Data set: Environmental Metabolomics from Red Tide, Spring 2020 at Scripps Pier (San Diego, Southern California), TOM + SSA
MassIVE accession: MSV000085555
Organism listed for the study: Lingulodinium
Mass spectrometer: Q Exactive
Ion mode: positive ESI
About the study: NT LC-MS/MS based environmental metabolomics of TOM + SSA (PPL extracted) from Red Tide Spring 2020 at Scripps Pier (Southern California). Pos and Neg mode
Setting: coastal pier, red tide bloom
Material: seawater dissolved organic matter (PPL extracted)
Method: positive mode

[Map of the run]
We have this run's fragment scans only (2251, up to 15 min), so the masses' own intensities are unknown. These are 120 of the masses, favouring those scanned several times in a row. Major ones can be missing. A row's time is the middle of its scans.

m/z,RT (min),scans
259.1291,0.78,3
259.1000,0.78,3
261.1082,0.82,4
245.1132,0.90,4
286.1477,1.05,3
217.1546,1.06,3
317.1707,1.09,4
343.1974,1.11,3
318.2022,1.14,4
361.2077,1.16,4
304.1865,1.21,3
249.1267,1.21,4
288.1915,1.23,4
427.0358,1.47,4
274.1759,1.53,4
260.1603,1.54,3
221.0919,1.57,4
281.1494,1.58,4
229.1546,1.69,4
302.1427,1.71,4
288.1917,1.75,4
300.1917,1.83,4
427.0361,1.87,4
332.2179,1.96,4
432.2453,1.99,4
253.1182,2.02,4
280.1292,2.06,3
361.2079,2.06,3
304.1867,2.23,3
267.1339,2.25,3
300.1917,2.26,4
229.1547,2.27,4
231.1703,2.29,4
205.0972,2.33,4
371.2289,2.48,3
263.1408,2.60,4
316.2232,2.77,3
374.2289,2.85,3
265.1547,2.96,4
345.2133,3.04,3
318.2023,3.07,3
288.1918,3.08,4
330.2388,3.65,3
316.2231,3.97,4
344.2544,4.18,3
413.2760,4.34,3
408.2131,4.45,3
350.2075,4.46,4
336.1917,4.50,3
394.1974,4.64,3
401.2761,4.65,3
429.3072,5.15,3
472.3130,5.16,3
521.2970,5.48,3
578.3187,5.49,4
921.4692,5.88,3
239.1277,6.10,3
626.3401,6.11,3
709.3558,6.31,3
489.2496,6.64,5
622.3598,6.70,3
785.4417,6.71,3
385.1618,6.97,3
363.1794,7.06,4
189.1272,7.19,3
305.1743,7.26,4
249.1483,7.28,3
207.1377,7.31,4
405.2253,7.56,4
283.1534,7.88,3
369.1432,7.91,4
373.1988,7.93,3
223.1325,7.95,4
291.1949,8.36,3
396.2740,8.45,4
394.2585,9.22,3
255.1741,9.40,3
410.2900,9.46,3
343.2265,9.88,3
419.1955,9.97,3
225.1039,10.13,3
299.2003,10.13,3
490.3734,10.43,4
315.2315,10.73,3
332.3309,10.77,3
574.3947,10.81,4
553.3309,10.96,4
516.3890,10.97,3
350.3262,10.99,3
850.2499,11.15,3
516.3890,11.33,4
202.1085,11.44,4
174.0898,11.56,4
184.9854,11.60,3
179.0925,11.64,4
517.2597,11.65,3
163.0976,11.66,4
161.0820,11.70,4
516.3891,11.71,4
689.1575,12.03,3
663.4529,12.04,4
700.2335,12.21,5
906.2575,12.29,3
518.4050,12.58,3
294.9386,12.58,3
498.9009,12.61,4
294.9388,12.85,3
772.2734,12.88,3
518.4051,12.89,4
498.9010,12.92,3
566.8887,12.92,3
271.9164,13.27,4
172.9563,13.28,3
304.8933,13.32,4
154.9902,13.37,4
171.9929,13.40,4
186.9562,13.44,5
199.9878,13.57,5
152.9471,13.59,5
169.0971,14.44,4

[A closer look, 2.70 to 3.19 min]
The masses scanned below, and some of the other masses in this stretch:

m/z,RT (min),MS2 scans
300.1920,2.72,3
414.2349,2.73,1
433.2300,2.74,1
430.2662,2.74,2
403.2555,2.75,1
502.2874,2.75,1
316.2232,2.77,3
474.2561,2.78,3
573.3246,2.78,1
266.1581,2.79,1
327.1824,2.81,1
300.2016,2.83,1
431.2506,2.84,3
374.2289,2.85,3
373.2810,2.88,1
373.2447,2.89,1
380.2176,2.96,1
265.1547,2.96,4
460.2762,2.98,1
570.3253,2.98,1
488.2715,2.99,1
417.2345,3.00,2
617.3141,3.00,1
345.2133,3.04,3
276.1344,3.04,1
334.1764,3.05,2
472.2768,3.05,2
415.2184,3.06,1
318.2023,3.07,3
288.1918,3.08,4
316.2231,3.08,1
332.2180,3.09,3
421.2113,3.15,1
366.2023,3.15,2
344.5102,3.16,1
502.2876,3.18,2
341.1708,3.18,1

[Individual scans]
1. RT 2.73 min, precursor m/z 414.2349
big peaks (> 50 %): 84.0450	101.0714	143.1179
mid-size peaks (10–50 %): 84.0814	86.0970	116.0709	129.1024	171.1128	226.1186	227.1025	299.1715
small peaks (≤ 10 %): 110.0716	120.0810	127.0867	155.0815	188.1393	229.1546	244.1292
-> Ion C18H32N5O6+, likely [M+H]+ of C18H31N5O6; structure open. Confidence 0.98.
Peak assignments:
  299.1715 C13H23N4O4+
  244.1292 C10H18N3O4+
  229.1546 C11H21N2O3+
  227.1025 C10H15N2O4+
  226.1186 C10H16N3O3+
  188.1393 C8H18N3O2+
  171.1128 C8H15N2O2+
  155.0815 C7H11N2O2+
  143.1179 C7H15N2O+
  127.0867 C6H11N2O+
  116.0709 C5H10NO2+
  110.0716 C5H8N3+
  101.0714 C4H9N2O+
  86.0970 C5H12N+
  84.0814 C5H10N+
  84.0450 C4H6NO+

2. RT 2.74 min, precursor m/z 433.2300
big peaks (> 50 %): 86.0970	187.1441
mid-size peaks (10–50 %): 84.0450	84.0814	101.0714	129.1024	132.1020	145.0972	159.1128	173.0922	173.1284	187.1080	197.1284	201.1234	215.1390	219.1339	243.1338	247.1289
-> Ion C18H33N4O8+, likely [M+H]+ of C18H32N4O8; structure open. Confidence 0.79.
Peak assignments:
  247.1289 C10H19N2O5+
  243.1338 C11H19N2O4+
  219.1339 C9H19N2O4+
  215.1390 C10H19N2O3+
  201.1234 C9H17N2O3+
  197.1284 C10H17N2O2+
  187.1441 C9H19N2O2+
  187.1080 C8H15N2O3+
  173.1284 C8H17N2O2+
  173.0922 C7H13N2O3+
  159.1128 C7H15N2O2+
  145.0972 C6H13N2O2+
  132.1020 C6H14NO2+
  101.0714 C4H9N2O+
  86.0970 C5H12N+
  84.0814 C5H10N+
  84.0450 C4H6NO+

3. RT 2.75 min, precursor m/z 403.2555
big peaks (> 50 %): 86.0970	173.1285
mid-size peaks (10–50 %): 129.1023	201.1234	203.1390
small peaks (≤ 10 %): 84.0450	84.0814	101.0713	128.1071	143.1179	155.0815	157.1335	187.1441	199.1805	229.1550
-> Best ion formula, uncertain: C18H35N4O6+. Confidence 0.60.
Peak assignments:
  229.1550 C11H21N2O3+
  203.1390 C9H19N2O3+
  201.1234 C9H17N2O3+
  199.1805 C11H23N2O+
  187.1441 C9H19N2O2+
  173.1285 C8H17N2O2+
  157.1335 C8H17N2O+
  155.0815 C7H11N2O2+
  143.1179 C7H15N2O+
  128.1071 C7H14NO+
  101.0713 C4H9N2O+
  86.0970 C5H12N+
  84.0814 C5H10N+
  84.0450 C4H6NO+

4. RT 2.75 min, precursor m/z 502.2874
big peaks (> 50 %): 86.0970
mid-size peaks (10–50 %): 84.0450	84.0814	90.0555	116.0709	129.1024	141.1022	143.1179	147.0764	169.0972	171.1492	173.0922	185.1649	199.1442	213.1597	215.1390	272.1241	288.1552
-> Ion C22H40N5O8+, likely [M+H]+ of C22H39N5O8; structure open. Confidence 0.80.
Peak assignments:
  288.1552 C12H22N3O5+
  272.1241 C11H18N3O5+
  215.1390 C10H19N2O3+
  213.1597 C11H21N2O2+
  199.1442 C10H19N2O2+
  185.1649 C10H21N2O+
  173.0922 C7H13N2O3+
  171.1492 C9H19N2O+
  169.0972 C8H13N2O2+
  147.0764 C5H11N2O3+
  143.1179 C7H15N2O+
  141.1022 C7H13N2O+
  116.0709 C5H10NO2+
  90.0555 C3H8NO2+
  86.0970 C5H12N+
  84.0814 C5H10N+
  84.0450 C4H6NO+

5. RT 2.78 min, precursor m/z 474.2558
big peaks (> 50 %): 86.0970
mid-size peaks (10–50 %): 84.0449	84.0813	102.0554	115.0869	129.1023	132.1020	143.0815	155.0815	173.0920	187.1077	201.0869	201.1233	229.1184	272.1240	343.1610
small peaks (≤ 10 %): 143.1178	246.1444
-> Best ion formula, uncertain: C20H36N5O8+. Confidence 0.51.
Peak assignments:
  343.1610 C14H23N4O6+
  272.1240 C11H18N3O5+
  246.1444 C10H20N3O4+
  229.1184 C10H17N2O4+
  201.1233 C9H17N2O3+
  201.0869 C8H13N2O4+
  187.1077 C8H15N2O3+
  173.0920 C7H13N2O3+
  155.0815 C7H11N2O2+
  143.1178 C7H15N2O+
  143.0815 C6H11N2O2+
  132.1020 C6H14NO2+
  115.0869 C5H11N2O+
  102.0554 C4H8NO2+
  86.0970 C5H12N+
  84.0813 C5H10N+
  84.0449 C4H6NO+

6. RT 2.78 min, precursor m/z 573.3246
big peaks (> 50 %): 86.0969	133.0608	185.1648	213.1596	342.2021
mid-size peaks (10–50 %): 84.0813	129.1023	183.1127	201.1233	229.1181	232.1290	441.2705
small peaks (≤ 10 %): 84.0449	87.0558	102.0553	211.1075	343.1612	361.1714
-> Ion C25H45N6O9+, likely [M+H]+ of C25H44N6O9; structure open. Confidence 1.00.
Peak assignments:
  441.2705 C21H37N4O6+
  361.1714 C14H25N4O7+
  343.1612 C14H23N4O6+
  342.2021 C16H28N3O5+
  232.1290 C9H18N3O4+
  229.1181 C10H17N2O4+
  213.1596 C11H21N2O2+
  211.1075 C10H15N2O3+
  201.1233 C9H17N2O3+
  185.1648 C10H21N2O+
  183.1127 C9H15N2O2+
  133.0608 C4H9N2O3+
  102.0553 C4H8NO2+
  87.0558 C3H7N2O+
  86.0969 C5H12N+
  84.0813 C5H10N+
  84.0449 C4H6NO+

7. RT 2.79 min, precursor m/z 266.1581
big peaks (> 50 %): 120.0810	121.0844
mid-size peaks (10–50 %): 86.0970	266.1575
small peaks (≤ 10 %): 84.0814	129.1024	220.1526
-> Composition C14H21N2O3+; not identified further. What was isolated is the M+1 isotope of that ion. Confidence 0.94.

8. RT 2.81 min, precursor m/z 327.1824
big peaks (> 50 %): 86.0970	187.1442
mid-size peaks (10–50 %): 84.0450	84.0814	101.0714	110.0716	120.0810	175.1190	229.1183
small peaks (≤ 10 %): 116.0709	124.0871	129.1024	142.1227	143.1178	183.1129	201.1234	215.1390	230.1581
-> Small ions: 143.1178 C7H15N2O+, 142.1227 C8H16NO+, 110.0716 C5H8N3+, 101.0714 C4H9N2O+, 86.0970 C5H12N+, 84.0814 C5H10N+, 84.0450 C4H6NO+. Often a marker: 110.0716 (histidine immonium), 86.0970 (leucine or isoleucine immonium), 84.0450 (glutamate or glutamine fragment); isomers are possible. Tentative formulas, best first: C16H28N2O3P+, score 0.12. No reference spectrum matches.

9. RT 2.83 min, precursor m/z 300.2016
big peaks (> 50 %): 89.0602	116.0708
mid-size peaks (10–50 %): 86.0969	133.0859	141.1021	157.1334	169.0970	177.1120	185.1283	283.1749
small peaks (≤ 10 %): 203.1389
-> Composition C12H30NO7+; not identified further. Confidence 1.00.
Peak assignments:
  283.1749 C12H27O7+
  133.0859 C6H13O3+
  89.0602 C4H9O2+

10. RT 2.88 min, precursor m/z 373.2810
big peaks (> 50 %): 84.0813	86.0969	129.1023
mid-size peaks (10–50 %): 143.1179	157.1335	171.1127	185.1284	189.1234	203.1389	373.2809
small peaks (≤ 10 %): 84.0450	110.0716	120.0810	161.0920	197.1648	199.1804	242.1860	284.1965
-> [M+H]+ of C18H36N4O4; a weak lead is Leu-Lys-Leu, CC(C)CC(N)C(=O)NC(CCCCN)C(=O)NC(CC(C)C)C(=O)O or something close to it. Confidence 0.52.
Peak assignments:
  373.2809 precursor
  284.1965 C14H26N3O3+
  242.1860 C12H24N3O2+
  203.1389 C9H19N2O3+
  199.1804 C11H23N2O+
  197.1648 C11H21N2O+
  189.1234 C8H17N2O3+
  185.1284 C9H17N2O2+
  171.1127 C8H15N2O2+
  161.0920 C6H13N2O3+
  157.1335 C8H17N2O+
  143.1179 C7H15N2O+
  110.0716 C5H8N3+
  86.0969 C5H12N+
  84.0813 C5H10N+
  84.0450 C4H6NO+

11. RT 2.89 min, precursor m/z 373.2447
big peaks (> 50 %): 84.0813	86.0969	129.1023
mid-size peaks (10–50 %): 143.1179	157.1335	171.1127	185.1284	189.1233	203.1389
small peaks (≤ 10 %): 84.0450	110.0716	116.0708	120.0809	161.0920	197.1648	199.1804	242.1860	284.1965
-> Ion C17H33N4O5+, likely [M+H]+ of C17H32N4O5; structure open. Confidence 0.89.
Peak assignments:
  284.1965 C14H26N3O3+
  242.1860 C12H24N3O2+
  203.1389 C9H19N2O3+
  199.1804 C11H23N2O+
  197.1648 C11H21N2O+
  189.1233 C8H17N2O3+
  185.1284 C9H17N2O2+
  171.1127 C8H15N2O2+
  161.0920 C6H13N2O3+
  157.1335 C8H17N2O+
  143.1179 C7H15N2O+
  116.0708 C5H10NO2+
  110.0716 C5H8N3+
  86.0969 C5H12N+
  84.0813 C5H10N+
  84.0450 C4H6NO+

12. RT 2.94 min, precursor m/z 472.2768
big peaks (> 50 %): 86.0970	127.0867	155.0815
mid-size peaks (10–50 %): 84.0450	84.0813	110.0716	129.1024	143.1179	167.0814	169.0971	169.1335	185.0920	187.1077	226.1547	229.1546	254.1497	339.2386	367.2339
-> Ion C21H38N5O7+, likely [M+H]+ of C21H37N5O7; structure open. This scan alone may not settle the call. Confidence 0.79.
Peak assignments:
  367.2339 C18H31N4O4+
  254.1497 C12H20N3O3+
  229.1546 C11H21N2O3+
  226.1547 C11H20N3O2+
  187.1077 C8H15N2O3+
  185.0920 C8H13N2O3+
  169.1335 C9H17N2O+
  169.0971 C8H13N2O2+
  167.0814 C8H11N2O2+
  155.0815 C7H11N2O2+
  143.1179 C7H15N2O+
  127.0867 C6H11N2O+
  110.0716 C5H8N3+
  86.0970 C5H12N+
  84.0813 C5H10N+
  84.0450 C4H6NO+

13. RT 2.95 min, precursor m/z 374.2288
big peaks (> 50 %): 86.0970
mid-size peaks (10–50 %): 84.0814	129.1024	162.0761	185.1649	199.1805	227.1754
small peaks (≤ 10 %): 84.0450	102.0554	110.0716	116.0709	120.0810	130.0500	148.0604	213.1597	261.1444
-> [M+H]+ of C17H31N3O6; a weak lead is Ile-Ile-Glu, CCC(C)C(N)C(=O)NC(C(=O)NC(CCC(=O)O)C(=O)O)C(C)CC or something close to it. Confidence 0.51.
Peak assignments:
  261.1444 C11H21N2O5+
  227.1754 C12H23N2O2+
  213.1597 C11H21N2O2+
  199.1805 C11H23N2O+
  185.1649 C10H21N2O+
  162.0761 C6H12NO4+
  148.0604 C5H10NO4+
  130.0500 C5H8NO3+
  116.0709 C5H10NO2+
  110.0716 C5H8N3+
  102.0554 C4H8NO2+
  86.0970 C5H12N+
  84.0814 C5H10N+
  84.0450 C4H6NO+
Candidates for C17H31N3O6 [M+H]+, with the chance of each:
  Ile-Ile-Glu, CCC(C)C(N)C(=O)NC(C(=O)NC(CCC(=O)O)C(=O)O)C(C)CC: 0.16
  Leu-Leu-Glu, CC(C)CC(N)C(=O)NC(CC(C)C)C(=O)NC(CCC(=O)O)C(=O)O: 0.10
  Ile-Leu-Glu, CCC(C)C(N)C(=O)NC(CC(C)C)C(=O)NC(CCC(=O)O)C(=O)O: 0.07
  Leu-Ile-Glu, CCC(C)C(NC(=O)C(N)CC(C)C)C(=O)NC(CCC(=O)O)C(=O)O: 0.05
  other: 0.62

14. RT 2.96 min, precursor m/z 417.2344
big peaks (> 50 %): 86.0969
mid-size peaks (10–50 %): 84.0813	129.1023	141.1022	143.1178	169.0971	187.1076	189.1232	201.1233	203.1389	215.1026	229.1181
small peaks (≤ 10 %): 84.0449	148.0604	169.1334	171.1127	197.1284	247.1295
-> Ion C18H33N4O7+, likely [M+H]+ of C18H32N4O7; structure open. Confidence 0.90.
Peak assignments:
  247.1295 C10H19N2O5+
  229.1181 C10H17N2O4+
  215.1026 C9H15N2O4+
  203.1389 C9H19N2O3+
  201.1233 C9H17N2O3+
  197.1284 C10H17N2O2+
  189.1232 C8H17N2O3+
  187.1076 C8H15N2O3+
  171.1127 C8H15N2O2+
  169.1334 C9H17N2O+
  169.0971 C8H13N2O2+
  148.0604 C5H10NO4+
  143.1178 C7H15N2O+
  141.1022 C7H13N2O+
  86.0969 C5H12N+
  84.0813 C5H10N+
  84.0449 C4H6NO+

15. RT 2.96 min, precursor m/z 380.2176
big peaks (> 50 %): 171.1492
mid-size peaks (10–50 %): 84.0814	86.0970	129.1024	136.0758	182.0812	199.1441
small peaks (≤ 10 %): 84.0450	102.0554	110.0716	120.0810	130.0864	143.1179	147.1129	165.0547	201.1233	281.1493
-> [M+H]+ of C19H29N3O5; a weak lead is Val-Val-Tyr, CC(C)C(N)C(=O)NC(C(=O)NC(Cc1ccc(O)cc1)C(=O)O)C(C)C or something close to it. Confidence 0.52. Likely class: Polypeptides.
Peak assignments:
  281.1493 C14H21N2O4+
  201.1233 C9H17N2O3+
  199.1441 C10H19N2O2+
  182.0812 C9H12NO3+
  171.1492 C9H19N2O+
  165.0547 C9H9O3+
  147.1129 C6H15N2O2+
  143.1179 C7H15N2O+
  136.0758 C8H10NO+
  130.0864 C6H12NO2+
  110.0716 C5H8N3+
  102.0554 C4H8NO2+
  86.0970 C5H12N+
  84.0814 C5H10N+
  84.0450 C4H6NO+
Candidates for C19H29N3O5 [M+H]+, with the chance of each:
  Val-Val-Tyr, CC(C)C(N)C(=O)NC(C(=O)NC(Cc1ccc(O)cc1)C(=O)O)C(C)C: 0.30
  other: 0.70

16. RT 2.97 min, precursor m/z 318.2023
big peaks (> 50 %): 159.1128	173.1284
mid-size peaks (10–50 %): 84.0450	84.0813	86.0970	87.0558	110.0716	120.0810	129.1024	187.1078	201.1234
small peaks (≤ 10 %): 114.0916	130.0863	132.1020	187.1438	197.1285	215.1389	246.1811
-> Ion C14H28N3O5+, likely [M+H]+ of C14H27N3O5; structure open. Confidence 0.94. Likely class: Carboxylic acids and derivatives.
Peak assignments:
  246.1811 C11H24N3O3+
  215.1389 C10H19N2O3+
  201.1234 C9H17N2O3+
  197.1285 C10H17N2O2+
  187.1438 C9H19N2O2+
  187.1078 C8H15N2O3+
  173.1284 C8H17N2O2+
  159.1128 C7H15N2O2+
  132.1020 C6H14NO2+
  130.0863 C6H12NO2+
  114.0916 C6H12NO+
  110.0716 C5H8N3+
  87.0558 C3H7N2O+
  86.0970 C5H12N+
  84.0813 C5H10N+
  84.0450 C4H6NO+
Candidates for C14H27N3O5 [M+H]+, with the chance of each:
  Ser-Val-Ile, CCC(C)C(NC(=O)C(NC(=O)C(N)CO)C(C)C)C(=O)O: 0.20
  Ser-Val-Leu, CC(C)CC(NC(=O)C(NC(=O)C(N)CO)C(C)C)C(=O)O: 0.15
  Ser-Leu-Val, CC(C)CC(NC(=O)C(N)CO)C(=O)NC(C(=O)O)C(C)C: 0.07
  other: 0.58

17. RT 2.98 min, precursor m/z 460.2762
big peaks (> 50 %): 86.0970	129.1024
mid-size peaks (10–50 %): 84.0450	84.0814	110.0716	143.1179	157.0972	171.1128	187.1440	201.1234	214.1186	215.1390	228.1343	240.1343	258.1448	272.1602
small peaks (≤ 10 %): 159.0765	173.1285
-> Ion C20H38N5O7+, likely [M+H]+ of C20H37N5O7; structure open. Confidence 0.85.
Peak assignments:
  272.1602 C12H22N3O4+
  258.1448 C11H20N3O4+
  240.1343 C11H18N3O3+
  228.1343 C10H18N3O3+
  215.1390 C10H19N2O3+
  214.1186 C9H16N3O3+
  201.1234 C9H17N2O3+
  187.1440 C9H19N2O2+
  173.1285 C8H17N2O2+
  171.1128 C8H15N2O2+
  159.0765 C6H11N2O3+
  157.0972 C7H13N2O2+
  143.1179 C7H15N2O+
  110.0716 C5H8N3+
  86.0970 C5H12N+
  84.0814 C5H10N+
  84.0450 C4H6NO+

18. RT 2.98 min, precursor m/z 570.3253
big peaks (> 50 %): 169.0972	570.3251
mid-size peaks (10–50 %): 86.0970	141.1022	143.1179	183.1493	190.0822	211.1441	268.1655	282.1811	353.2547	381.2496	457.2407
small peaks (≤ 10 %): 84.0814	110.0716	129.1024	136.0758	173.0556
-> Small ions: 173.0556 C6H9N2O4+, 169.0972 C8H13N2O2+, 143.1179 C7H15N2O+, 141.1022 C7H13N2O+, 136.0758 C8H10NO+, 110.0716 C5H8N3+, 86.0970 C5H12N+, 84.0814 C5H10N+. Often a marker: 86.0970 (leucine or isoleucine immonium); isomers are possible. No formula scored well. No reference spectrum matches.

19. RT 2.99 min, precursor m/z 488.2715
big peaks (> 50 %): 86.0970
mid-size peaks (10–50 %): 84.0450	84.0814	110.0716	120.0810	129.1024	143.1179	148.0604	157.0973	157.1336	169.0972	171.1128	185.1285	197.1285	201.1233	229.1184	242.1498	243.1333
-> Ion C21H38N5O8+, likely [M+H]+ of C21H37N5O8; structure open. Confidence 0.79.
Peak assignments:
  243.1333 C11H19N2O4+
  242.1498 C11H20N3O3+
  229.1184 C10H17N2O4+
  201.1233 C9H17N2O3+
  197.1285 C10H17N2O2+
  185.1285 C9H17N2O2+
  171.1128 C8H15N2O2+
  169.0972 C8H13N2O2+
  157.1336 C8H17N2O+
  157.0973 C7H13N2O2+
  148.0604 C5H10NO4+
  143.1179 C7H15N2O+
  110.0716 C5H8N3+
  86.0970 C5H12N+
  84.0814 C5H10N+
  84.0450 C4H6NO+

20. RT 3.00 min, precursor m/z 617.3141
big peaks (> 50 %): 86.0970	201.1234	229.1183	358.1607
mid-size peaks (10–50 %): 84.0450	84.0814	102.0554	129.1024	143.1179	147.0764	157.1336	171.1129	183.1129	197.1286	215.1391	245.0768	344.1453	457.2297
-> Best ion formula, uncertain: C26H45N6O11+. This spectrum alone may not be enough to confirm it. Confidence 0.75.
Peak assignments:
  457.2297 C20H33N4O8+
  358.1607 C15H24N3O7+
  344.1453 C14H22N3O7+
  245.0768 C9H13N2O6+
  229.1183 C10H17N2O4+
  215.1391 C10H19N2O3+
  201.1234 C9H17N2O3+
  197.1286 C10H17N2O2+
  183.1129 C9H15N2O2+
  171.1129 C8H15N2O2+
  157.1336 C8H17N2O+
  147.0764 C5H11N2O3+
  143.1179 C7H15N2O+
  102.0554 C4H8NO2+
  86.0970 C5H12N+
  84.0814 C5H10N+
  84.0450 C4H6NO+

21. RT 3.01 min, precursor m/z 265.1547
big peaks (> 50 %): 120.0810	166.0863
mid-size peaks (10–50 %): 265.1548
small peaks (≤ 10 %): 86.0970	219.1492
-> Ion C14H21N2O3+, likely [M+H]+ of C14H20N2O3; structure open. Confidence 0.99. Likely class: Carboxylic acids and derivatives.
Peak assignments:
  265.1548 precursor
  219.1492 C13H19N2O+
  166.0863 C9H12NO2+
  86.0970 C5H12N+

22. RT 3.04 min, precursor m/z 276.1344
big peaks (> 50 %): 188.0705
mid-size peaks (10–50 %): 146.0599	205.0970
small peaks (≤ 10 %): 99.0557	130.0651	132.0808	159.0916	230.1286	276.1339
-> [M+H]+ of C14H17N3O3; probably Alanyl-tryptophan, CC(N)C(=O)NC(Cc1c[nH]c2ccccc12)C(=O)O or a near isomer. Confidence 0.74.
Peak assignments:
  276.1339 precursor
  230.1286 C13H16N3O+
  205.0970 C11H13N2O2+
  188.0705 C11H10NO2+
  159.0916 C10H11N2+
  146.0599 C9H8NO+
  132.0808 C9H10N+
  130.0651 C9H8N+
  99.0557 C4H7N2O+

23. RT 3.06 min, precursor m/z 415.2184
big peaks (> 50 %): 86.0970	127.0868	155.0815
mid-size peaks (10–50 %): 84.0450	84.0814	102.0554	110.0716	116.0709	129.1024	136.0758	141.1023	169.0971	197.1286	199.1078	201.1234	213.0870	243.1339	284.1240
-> Ion C18H31N4O7+, likely [M+H]+ of C18H30N4O7; structure open. Confidence 0.98.
Peak assignments:
  284.1240 C12H18N3O5+
  243.1339 C11H19N2O4+
  213.0870 C9H13N2O4+
  201.1234 C9H17N2O3+
  199.1078 C9H15N2O3+
  197.1286 C10H17N2O2+
  169.0971 C8H13N2O2+
  155.0815 C7H11N2O2+
  141.1023 C7H13N2O+
  136.0758 C8H10NO+
  127.0868 C6H11N2O+
  116.0709 C5H10NO2+
  110.0716 C5H8N3+
  102.0554 C4H8NO2+
  86.0970 C5H12N+
  84.0814 C5H10N+
  84.0450 C4H6NO+

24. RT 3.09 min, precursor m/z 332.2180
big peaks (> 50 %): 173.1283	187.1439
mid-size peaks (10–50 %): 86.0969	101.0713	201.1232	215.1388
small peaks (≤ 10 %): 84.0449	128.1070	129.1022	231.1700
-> Ion C15H30N3O5+, likely [M+H]+ of C15H29N3O5; structure open. Confidence 0.99.
Peak assignments:
  231.1700 C11H23N2O3+
  215.1388 C10H19N2O3+
  201.1232 C9H17N2O3+
  187.1439 C9H19N2O2+
  173.1283 C8H17N2O2+
  128.1070 C7H14NO+
  101.0713 C4H9N2O+
  86.0969 C5H12N+
  84.0449 C4H6NO+
Candidates for C15H29N3O5 [M+H]+, with the chance of each:
  Thr-Val-Ile, CCC(C)C(NC(=O)C(NC(=O)C(N)C(C)O)C(C)C)C(=O)O: 0.13
  Thr-Val-Leu, CC(C)CC(NC(=O)C(NC(=O)C(N)C(C)O)C(C)C)C(=O)O: 0.11
  other: 0.76

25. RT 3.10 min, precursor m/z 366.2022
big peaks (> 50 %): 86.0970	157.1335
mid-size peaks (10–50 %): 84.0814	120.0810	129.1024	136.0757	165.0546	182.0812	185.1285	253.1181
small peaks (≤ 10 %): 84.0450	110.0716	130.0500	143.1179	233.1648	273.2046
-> Ion C18H28N3O5+, likely [M+H]+ of C18H27N3O5; structure open. Confidence 0.98. Likely class: Polypeptides.
Peak assignments:
  253.1181 C12H17N2O4+
  233.1648 C14H21N2O+
  185.1285 C9H17N2O2+
  182.0812 C9H12NO3+
  165.0546 C9H9O3+
  157.1335 C8H17N2O+
  143.1179 C7H15N2O+
  136.0757 C8H10NO+
  130.0500 C5H8NO3+
  110.0716 C5H8N3+
  86.0970 C5H12N+
  84.0814 C5H10N+
  84.0450 C4H6NO+
Candidates for C18H27N3O5 [M+H]+, with the chance of each:
  Ile-Ala-Tyr, CCC(C)C(N)C(=O)NC(C)C(=O)NC(Cc1ccc(O)cc1)C(=O)O: 0.17
  Ala-Ile-Tyr, CCC(C)C(NC(=O)C(C)N)C(=O)NC(Cc1ccc(O)cc1)C(=O)O: 0.10
  Leu-Ala-Tyr, CC(C)CC(N)C(=O)NC(C)C(=O)NC(Cc1ccc(O)cc1)C(=O)O: 0.06
  other: 0.67

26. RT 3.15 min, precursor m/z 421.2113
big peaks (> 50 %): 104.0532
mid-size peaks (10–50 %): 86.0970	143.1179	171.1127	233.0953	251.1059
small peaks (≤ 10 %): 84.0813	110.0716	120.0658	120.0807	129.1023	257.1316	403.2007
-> Ion C17H33N4O6S+, likely [M+H]+ of C17H32N4O6S; structure open. Confidence 0.99.
Peak assignments:
  403.2007 C17H31N4O5S+
  257.1316 C12H21N2O2S+
  251.1059 C9H19N2O4S+
  233.0953 C9H17N2O3S+
  171.1127 C8H15N2O2+
  143.1179 C7H15N2O+
  110.0716 C5H8N3+
  104.0532 C4H10NS+
  86.0970 C5H12N+
  84.0813 C5H10N+

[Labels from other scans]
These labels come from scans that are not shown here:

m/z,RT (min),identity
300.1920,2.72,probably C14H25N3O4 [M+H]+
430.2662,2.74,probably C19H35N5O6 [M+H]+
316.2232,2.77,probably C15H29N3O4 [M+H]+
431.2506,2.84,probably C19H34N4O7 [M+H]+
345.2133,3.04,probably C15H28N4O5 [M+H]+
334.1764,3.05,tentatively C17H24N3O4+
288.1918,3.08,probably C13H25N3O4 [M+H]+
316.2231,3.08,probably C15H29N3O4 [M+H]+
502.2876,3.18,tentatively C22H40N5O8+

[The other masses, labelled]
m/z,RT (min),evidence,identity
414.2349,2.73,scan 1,probably C18H31N5O6 [M+H]+
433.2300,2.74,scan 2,probably C18H32N4O8 [M+H]+
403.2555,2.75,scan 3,tentatively C18H35N4O6+
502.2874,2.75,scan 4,probably C22H39N5O8 [M+H]+
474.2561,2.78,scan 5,tentatively C20H36N5O8+
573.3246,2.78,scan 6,probably C25H44N6O9 [M+H]+
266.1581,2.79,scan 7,perhaps an isotope peak of C14H21N2O3+
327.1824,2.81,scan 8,no label
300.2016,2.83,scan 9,C12H30NO7+
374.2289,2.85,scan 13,"tentatively Ile-Ile-Glu or an isomer, C17H31N3O6 [M+H]+"
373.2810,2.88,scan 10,"tentatively Leu-Lys-Leu or an isomer, C18H36N4O4 [M+H]+"
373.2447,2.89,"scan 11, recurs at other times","probably C17H32N4O5 [M+H]+ (perhaps background, or a peak's tail)"
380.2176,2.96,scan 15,"tentatively Val-Val-Tyr or an isomer, C19H29N3O5 [M+H]+"
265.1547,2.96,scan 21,probably C14H20N2O3 [M+H]+
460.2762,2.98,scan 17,probably C20H37N5O7 [M+H]+
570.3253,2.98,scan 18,no label
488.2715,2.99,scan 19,probably C21H37N5O8 [M+H]+
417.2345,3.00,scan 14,probably C18H32N4O7 [M+H]+
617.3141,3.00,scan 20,tentatively C26H45N6O11+
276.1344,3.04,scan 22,"likely Alanyl-tryptophan or an isomer, C14H17N3O3 [M+H]+"
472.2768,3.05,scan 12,probably C21H37N5O7 [M+H]+
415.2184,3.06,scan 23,probably C18H30N4O7 [M+H]+
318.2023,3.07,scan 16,probably C14H27N3O5 [M+H]+
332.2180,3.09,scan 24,probably C15H29N3O5 [M+H]+
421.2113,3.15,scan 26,probably C17H32N4O6S [M+H]+
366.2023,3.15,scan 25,probably C18H27N3O5 [M+H]+
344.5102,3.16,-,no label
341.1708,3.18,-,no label